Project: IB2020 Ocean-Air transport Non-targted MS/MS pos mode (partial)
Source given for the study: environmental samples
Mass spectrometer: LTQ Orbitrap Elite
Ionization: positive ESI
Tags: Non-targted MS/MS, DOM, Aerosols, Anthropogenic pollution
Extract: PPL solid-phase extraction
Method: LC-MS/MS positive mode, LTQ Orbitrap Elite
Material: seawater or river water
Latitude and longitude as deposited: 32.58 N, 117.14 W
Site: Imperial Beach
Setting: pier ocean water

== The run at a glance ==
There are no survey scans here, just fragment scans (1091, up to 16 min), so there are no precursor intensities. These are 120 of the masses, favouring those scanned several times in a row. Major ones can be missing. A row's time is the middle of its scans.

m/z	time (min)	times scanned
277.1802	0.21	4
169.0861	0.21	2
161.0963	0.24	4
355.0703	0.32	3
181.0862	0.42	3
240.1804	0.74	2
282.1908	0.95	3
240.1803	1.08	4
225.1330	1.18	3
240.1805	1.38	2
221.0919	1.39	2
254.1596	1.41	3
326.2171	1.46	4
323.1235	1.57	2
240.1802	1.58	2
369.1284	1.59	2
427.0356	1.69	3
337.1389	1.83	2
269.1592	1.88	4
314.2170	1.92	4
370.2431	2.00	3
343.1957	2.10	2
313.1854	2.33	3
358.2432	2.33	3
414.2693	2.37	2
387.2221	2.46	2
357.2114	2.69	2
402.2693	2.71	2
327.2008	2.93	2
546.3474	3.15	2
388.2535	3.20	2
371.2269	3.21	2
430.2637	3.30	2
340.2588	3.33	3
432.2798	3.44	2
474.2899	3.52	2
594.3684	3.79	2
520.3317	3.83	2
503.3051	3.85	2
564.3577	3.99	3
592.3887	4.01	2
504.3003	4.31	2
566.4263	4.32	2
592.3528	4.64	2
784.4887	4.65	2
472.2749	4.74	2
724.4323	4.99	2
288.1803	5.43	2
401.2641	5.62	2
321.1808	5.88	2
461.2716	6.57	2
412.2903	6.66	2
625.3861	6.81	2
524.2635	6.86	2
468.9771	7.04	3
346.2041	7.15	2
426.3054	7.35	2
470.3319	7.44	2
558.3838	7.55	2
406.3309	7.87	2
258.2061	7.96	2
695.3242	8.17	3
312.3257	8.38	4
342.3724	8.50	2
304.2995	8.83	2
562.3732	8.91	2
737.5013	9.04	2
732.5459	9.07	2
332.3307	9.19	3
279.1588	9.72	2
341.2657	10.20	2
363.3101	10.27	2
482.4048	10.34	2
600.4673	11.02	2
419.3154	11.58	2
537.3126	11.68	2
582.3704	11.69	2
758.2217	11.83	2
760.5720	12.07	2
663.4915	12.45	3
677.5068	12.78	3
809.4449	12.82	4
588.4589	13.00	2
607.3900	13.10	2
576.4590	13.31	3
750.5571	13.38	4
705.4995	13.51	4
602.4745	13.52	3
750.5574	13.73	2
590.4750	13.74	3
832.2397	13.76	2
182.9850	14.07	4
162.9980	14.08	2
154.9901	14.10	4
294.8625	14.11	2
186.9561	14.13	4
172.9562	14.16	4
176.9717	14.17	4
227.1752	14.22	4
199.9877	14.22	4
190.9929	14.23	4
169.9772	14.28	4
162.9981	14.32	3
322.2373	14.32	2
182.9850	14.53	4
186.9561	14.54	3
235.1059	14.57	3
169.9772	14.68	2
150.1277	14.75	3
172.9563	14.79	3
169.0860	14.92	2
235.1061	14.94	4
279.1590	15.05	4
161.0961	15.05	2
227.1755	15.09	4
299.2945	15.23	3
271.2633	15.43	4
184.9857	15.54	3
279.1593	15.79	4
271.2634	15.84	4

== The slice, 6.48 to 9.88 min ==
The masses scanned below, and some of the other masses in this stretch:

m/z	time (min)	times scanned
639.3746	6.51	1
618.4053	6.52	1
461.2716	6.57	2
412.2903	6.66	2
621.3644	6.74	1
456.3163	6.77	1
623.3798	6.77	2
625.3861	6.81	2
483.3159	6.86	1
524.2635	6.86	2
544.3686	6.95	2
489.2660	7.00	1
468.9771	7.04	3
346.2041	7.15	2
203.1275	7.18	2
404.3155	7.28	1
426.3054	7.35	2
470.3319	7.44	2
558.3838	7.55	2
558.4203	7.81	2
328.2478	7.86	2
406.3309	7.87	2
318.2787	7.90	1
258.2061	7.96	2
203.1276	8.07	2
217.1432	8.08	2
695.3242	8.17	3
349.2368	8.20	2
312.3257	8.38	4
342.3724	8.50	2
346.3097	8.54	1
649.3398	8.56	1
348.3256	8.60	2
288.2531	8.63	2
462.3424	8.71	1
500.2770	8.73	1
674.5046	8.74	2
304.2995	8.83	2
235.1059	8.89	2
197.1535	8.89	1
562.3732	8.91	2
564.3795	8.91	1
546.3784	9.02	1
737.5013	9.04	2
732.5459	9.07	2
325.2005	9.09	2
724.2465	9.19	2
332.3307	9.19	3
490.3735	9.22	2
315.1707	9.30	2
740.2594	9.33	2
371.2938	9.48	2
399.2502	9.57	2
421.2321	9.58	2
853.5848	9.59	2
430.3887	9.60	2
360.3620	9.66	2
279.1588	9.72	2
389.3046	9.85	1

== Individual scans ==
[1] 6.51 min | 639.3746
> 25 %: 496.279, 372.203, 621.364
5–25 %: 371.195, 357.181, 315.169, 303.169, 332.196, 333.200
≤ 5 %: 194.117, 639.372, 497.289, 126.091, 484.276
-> Best ion formula, uncertain: C35H51N4O7+.
Assigned peaks: 194.117: C11H16NO2+ | 303.169: C17H23N2O3+ | 315.169: C18H23N2O3+ | 332.196: C18H26N3O3+ | 333.200: C15H29N2O6+ | 371.195: C21H27N2O4+ | 372.203: C21H28N2O4+• | 496.279: C28H38N3O5+ loss of C7H13NO2 | 497.289: C30H41O6+ loss of C5H10N4O | 621.364: C35H49N4O6+ loss of H2O | 639.372: precursor

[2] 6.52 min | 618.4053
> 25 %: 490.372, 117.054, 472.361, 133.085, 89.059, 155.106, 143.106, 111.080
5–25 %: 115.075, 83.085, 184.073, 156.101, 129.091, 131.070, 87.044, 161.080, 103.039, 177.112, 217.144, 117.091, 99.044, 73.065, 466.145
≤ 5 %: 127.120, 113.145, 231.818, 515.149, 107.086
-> Best ion formula, uncertain: C28H60NO13+.
Assigned peaks: 73.065: C4H9O+ | 83.085: C6H11+ | 87.044: C4H7O2+ | 89.059: C4H9O2+ | 99.044: C5H7O2+ | 103.039: C4H7O3+ | 111.080: C7H11O+ | 115.075: C6H11O2+ | 117.054: C5H9O3+ | 117.091: C6H13O2+ | 129.091: C7H13O2+ | 131.070: C6H11O3+ | 133.085: C6H13O3+ | 143.106: C8H15O2+ | 155.106: C9H15O2+ | 156.101: C8H14NO2+ | 161.080: C7H13O4+ | 177.112: C8H17O4+ | 472.361: C26H50NO6+ | 490.372: C26H52NO7+

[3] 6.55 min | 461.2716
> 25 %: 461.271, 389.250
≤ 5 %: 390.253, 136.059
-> [M+Na]+ of C21H42O9; a weak lead is CCCCCCOCCOCCOCCOCCOCCOCCOCCC(=O)O or something close to it. Likely class: Carboxylic acids and derivatives.
Possible structures for C21H42O9 [M+Na]+ (probability): CCCCCCOCCOCCOCCOCCOCCOCCOCCC(=O)O 0.38 | CC(O)COC(C)COC(C)COC(C)COC(C)COC(C)COCCC(=O)O 0.17 | CC(O)COC(C)COC(C)COC(C)COC(C)COC(C)COC(C)C(=O)O (in silico) 0.03 | other 0.42
Assigned peaks: 389.250: C18H38NaO7+ loss of C3H4O2 | 461.271: precursor

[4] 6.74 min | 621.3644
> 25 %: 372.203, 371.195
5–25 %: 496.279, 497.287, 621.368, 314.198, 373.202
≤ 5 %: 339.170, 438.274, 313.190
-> C35H49N4O6+; most likely C35H48N4O6 as [M+H]+. No structure assigned.
Possible structures for C35H48N4O6 [M+H]+ (probability): CCC1=C(C)C(Cc2[nH]c(C=C3N=C(CC4NC(=O)C(C)C4CC)C(C)=C3CCC(=O)OC)c(CCC(=O)OC)c2C)NC1=O (in silico) 0.18 | other 0.82
Assigned peaks: 371.195: C21H27N2O4+ | 372.203: C21H28N2O4+• | 496.279: C28H38N3O5+ loss of C7H11NO | 497.287: C30H41O6+ loss of C5H8N4 | 621.368: precursor

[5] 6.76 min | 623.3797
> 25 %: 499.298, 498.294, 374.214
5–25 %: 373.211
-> The ion is C35H51N4O6+. A better scan would help confirm this.

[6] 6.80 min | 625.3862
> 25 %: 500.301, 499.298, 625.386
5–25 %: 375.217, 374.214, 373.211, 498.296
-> Best ion formula, uncertain: C35H51N4O6+. What was isolated is the M+2 isotope of that ion.

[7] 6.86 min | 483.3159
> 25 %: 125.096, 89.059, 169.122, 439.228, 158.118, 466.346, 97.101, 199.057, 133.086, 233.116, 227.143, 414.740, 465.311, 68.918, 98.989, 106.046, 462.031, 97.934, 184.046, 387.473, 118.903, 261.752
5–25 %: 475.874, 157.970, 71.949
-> The ion is C23H47O10+. Another ion of the same compound would help confirm this.

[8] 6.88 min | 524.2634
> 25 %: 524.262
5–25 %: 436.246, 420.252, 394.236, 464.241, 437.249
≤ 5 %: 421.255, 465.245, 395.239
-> Best ion formula, uncertain: C30H38NO7+.
Assigned peaks: 394.236: C25H32NO3+ loss of C5H6O4 | 420.252: C27H34NO3+ loss of C3H4O4 | 436.246: C27H34NO4+ loss of C3H4O3 | 464.241: C28H34NO5+ loss of C2H4O2 | 524.262: precursor

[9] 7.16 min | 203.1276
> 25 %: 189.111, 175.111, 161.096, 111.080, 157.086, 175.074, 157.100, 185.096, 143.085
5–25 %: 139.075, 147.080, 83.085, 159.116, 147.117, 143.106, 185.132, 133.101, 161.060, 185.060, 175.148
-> Best ion formula, uncertain: C10H19O4+. This spectrum alone may not be enough to confirm it.

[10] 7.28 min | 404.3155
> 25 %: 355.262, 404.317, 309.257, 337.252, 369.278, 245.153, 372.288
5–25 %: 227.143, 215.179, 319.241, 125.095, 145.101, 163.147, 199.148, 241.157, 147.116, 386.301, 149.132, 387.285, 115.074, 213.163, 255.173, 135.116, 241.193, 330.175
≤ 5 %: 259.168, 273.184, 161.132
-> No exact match. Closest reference: methyl (3alpha)-3-hydroxy-12-oxocholan-24-oate, COC(=O)CCC(C)C1CCC2C3CCC4CC(O)CCC4(C)C3CC(=O)C12C ([M+H]+ 405.2999), shifted by -0.9840 (+HN -O). That gives C25H41NO3 ([M+H]+). The link is tentative.
Assigned peaks: 135.116: C10H15+ | 145.101: C11H13+ | 147.116: C11H15+ | 149.132: C11H17+ | 161.132: C12H17+ | 163.147: C12H19+ | 199.148: C15H19+ | 213.163: C16H21+ loss of C9H21NO3 | 215.179: C16H23+ loss of C9H19NO3 | 241.193: C18H25+ loss of C7H17NO3 | 245.153: C16H21O2+ loss of C9H21NO | 259.168: C17H23O2+ loss of C8H19NO | 309.257: C23H33+ | 319.241: C24H31+ | 337.252: C24H33O+ | 355.262: C24H35O2+ | 369.278: C25H37O2+ loss of H2O + NH3 | 372.288: C24H38NO2+ loss of CH4O | 404.317: precursor

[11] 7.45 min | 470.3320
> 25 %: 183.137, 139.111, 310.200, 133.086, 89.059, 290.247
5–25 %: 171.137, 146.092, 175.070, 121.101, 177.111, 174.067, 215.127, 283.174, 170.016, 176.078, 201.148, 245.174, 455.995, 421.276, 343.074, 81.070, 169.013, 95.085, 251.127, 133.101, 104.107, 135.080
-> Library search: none. Tentative formulas, best first: C22H48NO9+, score 0.32. Small ions: 171.137 C10H19O2+, 146.092 C5H12N3O2+, 139.111 C9H15O+, 135.080 C9H11O+, 133.101 C10H13+, 133.086 C6H13O3+, 121.101 C9H13+, 104.107 C5H14NO+, 95.085 C7H11+, 89.059 C4H9O2+, 81.070 C6H9+. Possible markers: 133.086 (polyethylene glycol unit), 89.059 (polyethylene glycol unit).

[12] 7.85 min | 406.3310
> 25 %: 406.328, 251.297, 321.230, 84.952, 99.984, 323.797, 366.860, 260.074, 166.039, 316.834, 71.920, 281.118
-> The ion is C25H44NO3+. A better scan would help confirm this.

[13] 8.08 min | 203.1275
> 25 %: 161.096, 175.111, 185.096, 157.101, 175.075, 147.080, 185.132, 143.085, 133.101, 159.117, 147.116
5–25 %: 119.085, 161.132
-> Best ion formula, uncertain: C10H19O4+. May be an in-source fragment.

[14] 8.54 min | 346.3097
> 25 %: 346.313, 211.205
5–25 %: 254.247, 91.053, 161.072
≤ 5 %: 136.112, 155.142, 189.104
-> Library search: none. Tentative formulas, best first: C23H40NO+, score 0.88. The first would be C23H39NO as [M+H]+. Assuming C23H40NO+: peaks explained: 254.247 C16H32NO+, 211.205 C14H27O+.

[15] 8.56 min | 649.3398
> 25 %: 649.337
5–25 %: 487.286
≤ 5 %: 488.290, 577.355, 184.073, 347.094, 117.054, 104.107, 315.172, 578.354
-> C29H54NaO14+; most likely C29H54O14 as [M+Na]+. No structure assigned.
Assigned peaks: 117.054: C5H9O3+ | 347.094: C12H20NaO10+ | 487.286: C23H44NaO9+ loss of C6H10O5 | 649.337: precursor

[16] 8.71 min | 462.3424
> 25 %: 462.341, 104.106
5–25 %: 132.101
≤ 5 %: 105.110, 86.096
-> [M+H]+ of C24H47NO7; a weak lead is LDGCC 14:0, CCCCCCCCCCCCCC(=O)OCC(O)COC(OCC[N+](C)(C)C)C(=O)[O-] or something close to it.
Assigned peaks: 104.106: C5H14NO+ | 132.101: C6H14NO2+ | 462.341: precursor

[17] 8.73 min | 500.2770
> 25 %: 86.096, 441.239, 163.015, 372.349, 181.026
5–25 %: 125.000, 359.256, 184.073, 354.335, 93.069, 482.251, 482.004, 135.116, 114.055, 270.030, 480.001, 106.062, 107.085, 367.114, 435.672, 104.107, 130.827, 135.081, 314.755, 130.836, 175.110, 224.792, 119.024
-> Best ion formula, uncertain: C25H43NO7P+. A better scan would help confirm this.
Assigned peaks: 86.096: C5H12N+ | 93.069: C7H9+ | 104.107: C5H14NO+ | 107.085: C8H11+ | 114.055: C5H8NO2+ | 125.000: C2H6O4P+ | 135.081: C9H11O+ | 135.116: C10H15+ | 163.015: C5H8O4P+ | 175.110: C12H15O+ | 181.026: C5H10O5P+ | 184.073: C5H15NO4P+ | 359.256: C23H35O3+ loss of C2H8NO4P | 441.239: C23H38O6P+ loss of C2H5NO

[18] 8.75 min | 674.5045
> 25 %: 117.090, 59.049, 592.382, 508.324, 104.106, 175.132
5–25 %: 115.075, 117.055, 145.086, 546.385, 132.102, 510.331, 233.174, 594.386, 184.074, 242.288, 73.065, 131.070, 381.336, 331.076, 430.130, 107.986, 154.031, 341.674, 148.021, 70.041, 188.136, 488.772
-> Best ion formula, uncertain: C33H72NO12+.
Assigned peaks: 59.049: C3H7O+ | 73.065: C4H9O+ | 115.075: C6H11O2+ | 117.055: C5H9O3+ | 117.090: C6H13O2+ | 131.070: C6H11O3+ | 145.086: C7H13O3+ | 175.132: C9H19O3+ | 233.174: C12H25O4+

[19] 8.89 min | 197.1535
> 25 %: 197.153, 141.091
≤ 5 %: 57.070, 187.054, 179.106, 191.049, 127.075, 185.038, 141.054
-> C12H21O2+; most likely C12H20O2 as [M+H]+. No structure assigned. A better scan would help confirm this.
Possible structures for C12H20O2 [M+H]+ (probability): 2-tert-butyl-5,5-dimethylcyclohexane-1,3-dione, CC1(C)CC(=O)C(C(C)(C)C)C(=O)C1 0.11 | other 0.89
Assigned peaks: 57.070: C4H9+ loss of C8H12O2 | 141.091: C8H13O2+ loss of C4H8 | 197.153: precursor

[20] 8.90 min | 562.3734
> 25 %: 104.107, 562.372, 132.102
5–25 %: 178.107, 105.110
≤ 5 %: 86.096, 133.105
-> [M+H]+ of C32H51NO7; a weak lead is LDGCC 22:6, CCC=CCC=CCC=CCC=CCC=CCC=CCCC(=O)OCC(O)COC(OCC[N+](C)(C)C)C(=O)[O-] or something close to it.
Assigned peaks: 104.107: C5H14NO+ | 132.102: C6H14NO2+ | 178.107: C7H16NO4+ | 562.372: precursor

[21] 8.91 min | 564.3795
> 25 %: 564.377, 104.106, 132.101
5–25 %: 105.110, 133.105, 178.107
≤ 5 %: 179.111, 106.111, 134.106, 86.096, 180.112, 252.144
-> [M+H]+ of C32H51NO7; a weak lead is LDGCC 22:6, CCC=CCC=CCC=CCC=CCC=CCC=CCCC(=O)OCC(O)COC(OCC[N+](C)(C)C)C(=O)[O-] or something close to it. What was isolated is the M+2 isotope of that ion.

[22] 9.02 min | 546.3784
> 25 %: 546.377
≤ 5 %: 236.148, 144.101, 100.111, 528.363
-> Likely the lipid LDGTS 22:6 (C32H51NO6, [M+H]+).
Assigned peaks: 100.111: C6H14N+ | 144.101: C7H14NO2+ | 236.148: C10H22NO5+ | 546.377: precursor

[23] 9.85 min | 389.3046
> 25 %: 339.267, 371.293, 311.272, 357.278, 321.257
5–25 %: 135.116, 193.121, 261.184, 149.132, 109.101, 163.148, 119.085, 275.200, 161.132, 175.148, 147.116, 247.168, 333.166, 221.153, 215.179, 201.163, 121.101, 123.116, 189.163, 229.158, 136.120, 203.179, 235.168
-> The ion is C25H41O3+.
Assigned peaks: 109.101: C8H13+ | 119.085: C9H11+ | 121.101: C9H13+ | 123.116: C9H15+ | 135.116: C10H15+ | 147.116: C11H15+ | 149.132: C11H17+ | 161.132: C12H17+ | 163.148: C12H19+ | 175.148: C13H19+ | 189.163: C14H21+ | 193.121: C12H17O2+ loss of C13H24O | 201.163: C15H21+ loss of C10H20O3 | 203.179: C15H23+ loss of C10H18O3 | 215.179: C16H23+ loss of C9H18O3 | 221.153: C14H21O2+ loss of C11H20O | 229.158: C16H21O+ loss of C9H20O2 | 235.168: C15H23O2+ loss of C10H18O | 247.168: C16H23O2+ loss of C9H18O | 261.184: C17H25O2+ loss of C8H16O | 275.200: C18H27O2+ loss of C7H14O | 311.272: C23H35+ loss of C2H6O3 | 321.257: C24H33+ | 339.267: C24H35O+ | 357.278: C24H37O2+ loss of CH4O | 371.293: C25H39O2+ loss of H2O

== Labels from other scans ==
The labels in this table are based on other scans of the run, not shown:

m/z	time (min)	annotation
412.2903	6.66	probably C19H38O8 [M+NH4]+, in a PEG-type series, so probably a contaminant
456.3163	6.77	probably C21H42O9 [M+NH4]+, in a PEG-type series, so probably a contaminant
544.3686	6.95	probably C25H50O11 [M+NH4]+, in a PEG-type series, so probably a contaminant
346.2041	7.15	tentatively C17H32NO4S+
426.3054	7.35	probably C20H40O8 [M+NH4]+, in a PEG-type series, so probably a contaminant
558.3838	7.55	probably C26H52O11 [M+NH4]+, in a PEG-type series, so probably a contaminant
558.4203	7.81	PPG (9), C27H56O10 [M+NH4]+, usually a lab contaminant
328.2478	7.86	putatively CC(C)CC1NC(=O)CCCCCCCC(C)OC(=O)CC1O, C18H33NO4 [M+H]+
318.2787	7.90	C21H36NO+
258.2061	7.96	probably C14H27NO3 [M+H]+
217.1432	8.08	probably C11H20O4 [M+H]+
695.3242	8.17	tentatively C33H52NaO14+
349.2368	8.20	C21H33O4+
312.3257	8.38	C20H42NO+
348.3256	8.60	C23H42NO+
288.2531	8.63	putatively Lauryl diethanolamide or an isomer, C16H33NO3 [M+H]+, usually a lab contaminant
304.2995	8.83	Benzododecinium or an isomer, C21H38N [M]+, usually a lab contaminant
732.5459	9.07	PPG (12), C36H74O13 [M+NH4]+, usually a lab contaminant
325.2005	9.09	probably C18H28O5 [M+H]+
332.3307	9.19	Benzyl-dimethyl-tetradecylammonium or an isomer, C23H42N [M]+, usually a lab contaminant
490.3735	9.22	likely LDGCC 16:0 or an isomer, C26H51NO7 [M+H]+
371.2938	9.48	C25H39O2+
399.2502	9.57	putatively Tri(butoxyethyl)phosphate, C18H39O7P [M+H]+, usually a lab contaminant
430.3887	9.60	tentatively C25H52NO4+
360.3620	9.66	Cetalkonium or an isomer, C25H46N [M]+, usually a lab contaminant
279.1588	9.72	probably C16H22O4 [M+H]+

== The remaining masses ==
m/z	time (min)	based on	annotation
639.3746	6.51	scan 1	tentatively C35H51N4O7+
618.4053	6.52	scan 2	tentatively C28H60NO13+
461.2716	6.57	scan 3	tentatively CCCCCCOCCOCCOCCOCCOCCOCCOCCC(=O)O or an isomer, C21H42O9 [M+Na]+, usually a lab contaminant
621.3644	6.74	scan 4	probably C35H48N4O6 [M+H]+
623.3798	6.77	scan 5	probably C35H51N4O6+
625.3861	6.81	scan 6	perhaps an isotope peak of C35H51N4O6+
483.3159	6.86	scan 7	probably C23H47O10+
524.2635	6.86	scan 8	tentatively C30H38NO7+
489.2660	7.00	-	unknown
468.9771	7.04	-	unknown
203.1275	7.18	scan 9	tentatively C10H19O4+
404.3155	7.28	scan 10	probably C25H41NO3 [M+H]+
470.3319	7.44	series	probably an ethoxylated polymer, in a series with steps of C2H4O
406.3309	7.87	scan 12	probably C25H44NO3+
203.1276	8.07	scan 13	tentatively C10H19O4+
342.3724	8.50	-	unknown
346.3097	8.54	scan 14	unknown
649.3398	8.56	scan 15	probably C29H54O14 [M+Na]+
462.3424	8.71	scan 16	tentatively LDGCC 14:0 or an isomer, C24H47NO7 [M+H]+
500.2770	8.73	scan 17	tentatively C25H43NO7P+
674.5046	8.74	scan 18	tentatively C33H72NO12+
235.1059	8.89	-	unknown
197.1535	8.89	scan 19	probably C12H20O2 [M+H]+
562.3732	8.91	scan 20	tentatively LDGCC 22:6 or an isomer, C32H51NO7 [M+H]+
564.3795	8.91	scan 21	perhaps an isotope peak of C32H52NO7+
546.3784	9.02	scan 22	likely LDGTS 22:6, C32H51NO6 [M+H]+
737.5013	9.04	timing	probably [M+Na]+ of the molecule that gives 732.5459 (PPG (12)), usually a lab contaminant
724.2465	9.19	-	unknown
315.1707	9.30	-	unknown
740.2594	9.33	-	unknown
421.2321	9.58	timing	probably [M+Na]+ of the molecule that gives 399.2502 (putatively Tri(butoxyethyl)phosphate), usually a lab contaminant
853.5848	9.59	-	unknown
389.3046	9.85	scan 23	C25H41O3+

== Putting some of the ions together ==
- At 9.07 min, 2 masses probably come from one molecule, PPG (12) (C36H74O13), usually a lab contaminant: 732.5459 [M+NH4]+ and 737.5013 [M+Na]+.
- At 9.57 min, 2 masses probably come from one molecule, putatively Tri(butoxyethyl)phosphate (C18H39O7P), usually a lab contaminant: 399.2502 [M+H]+ and 421.2321 [M+Na]+.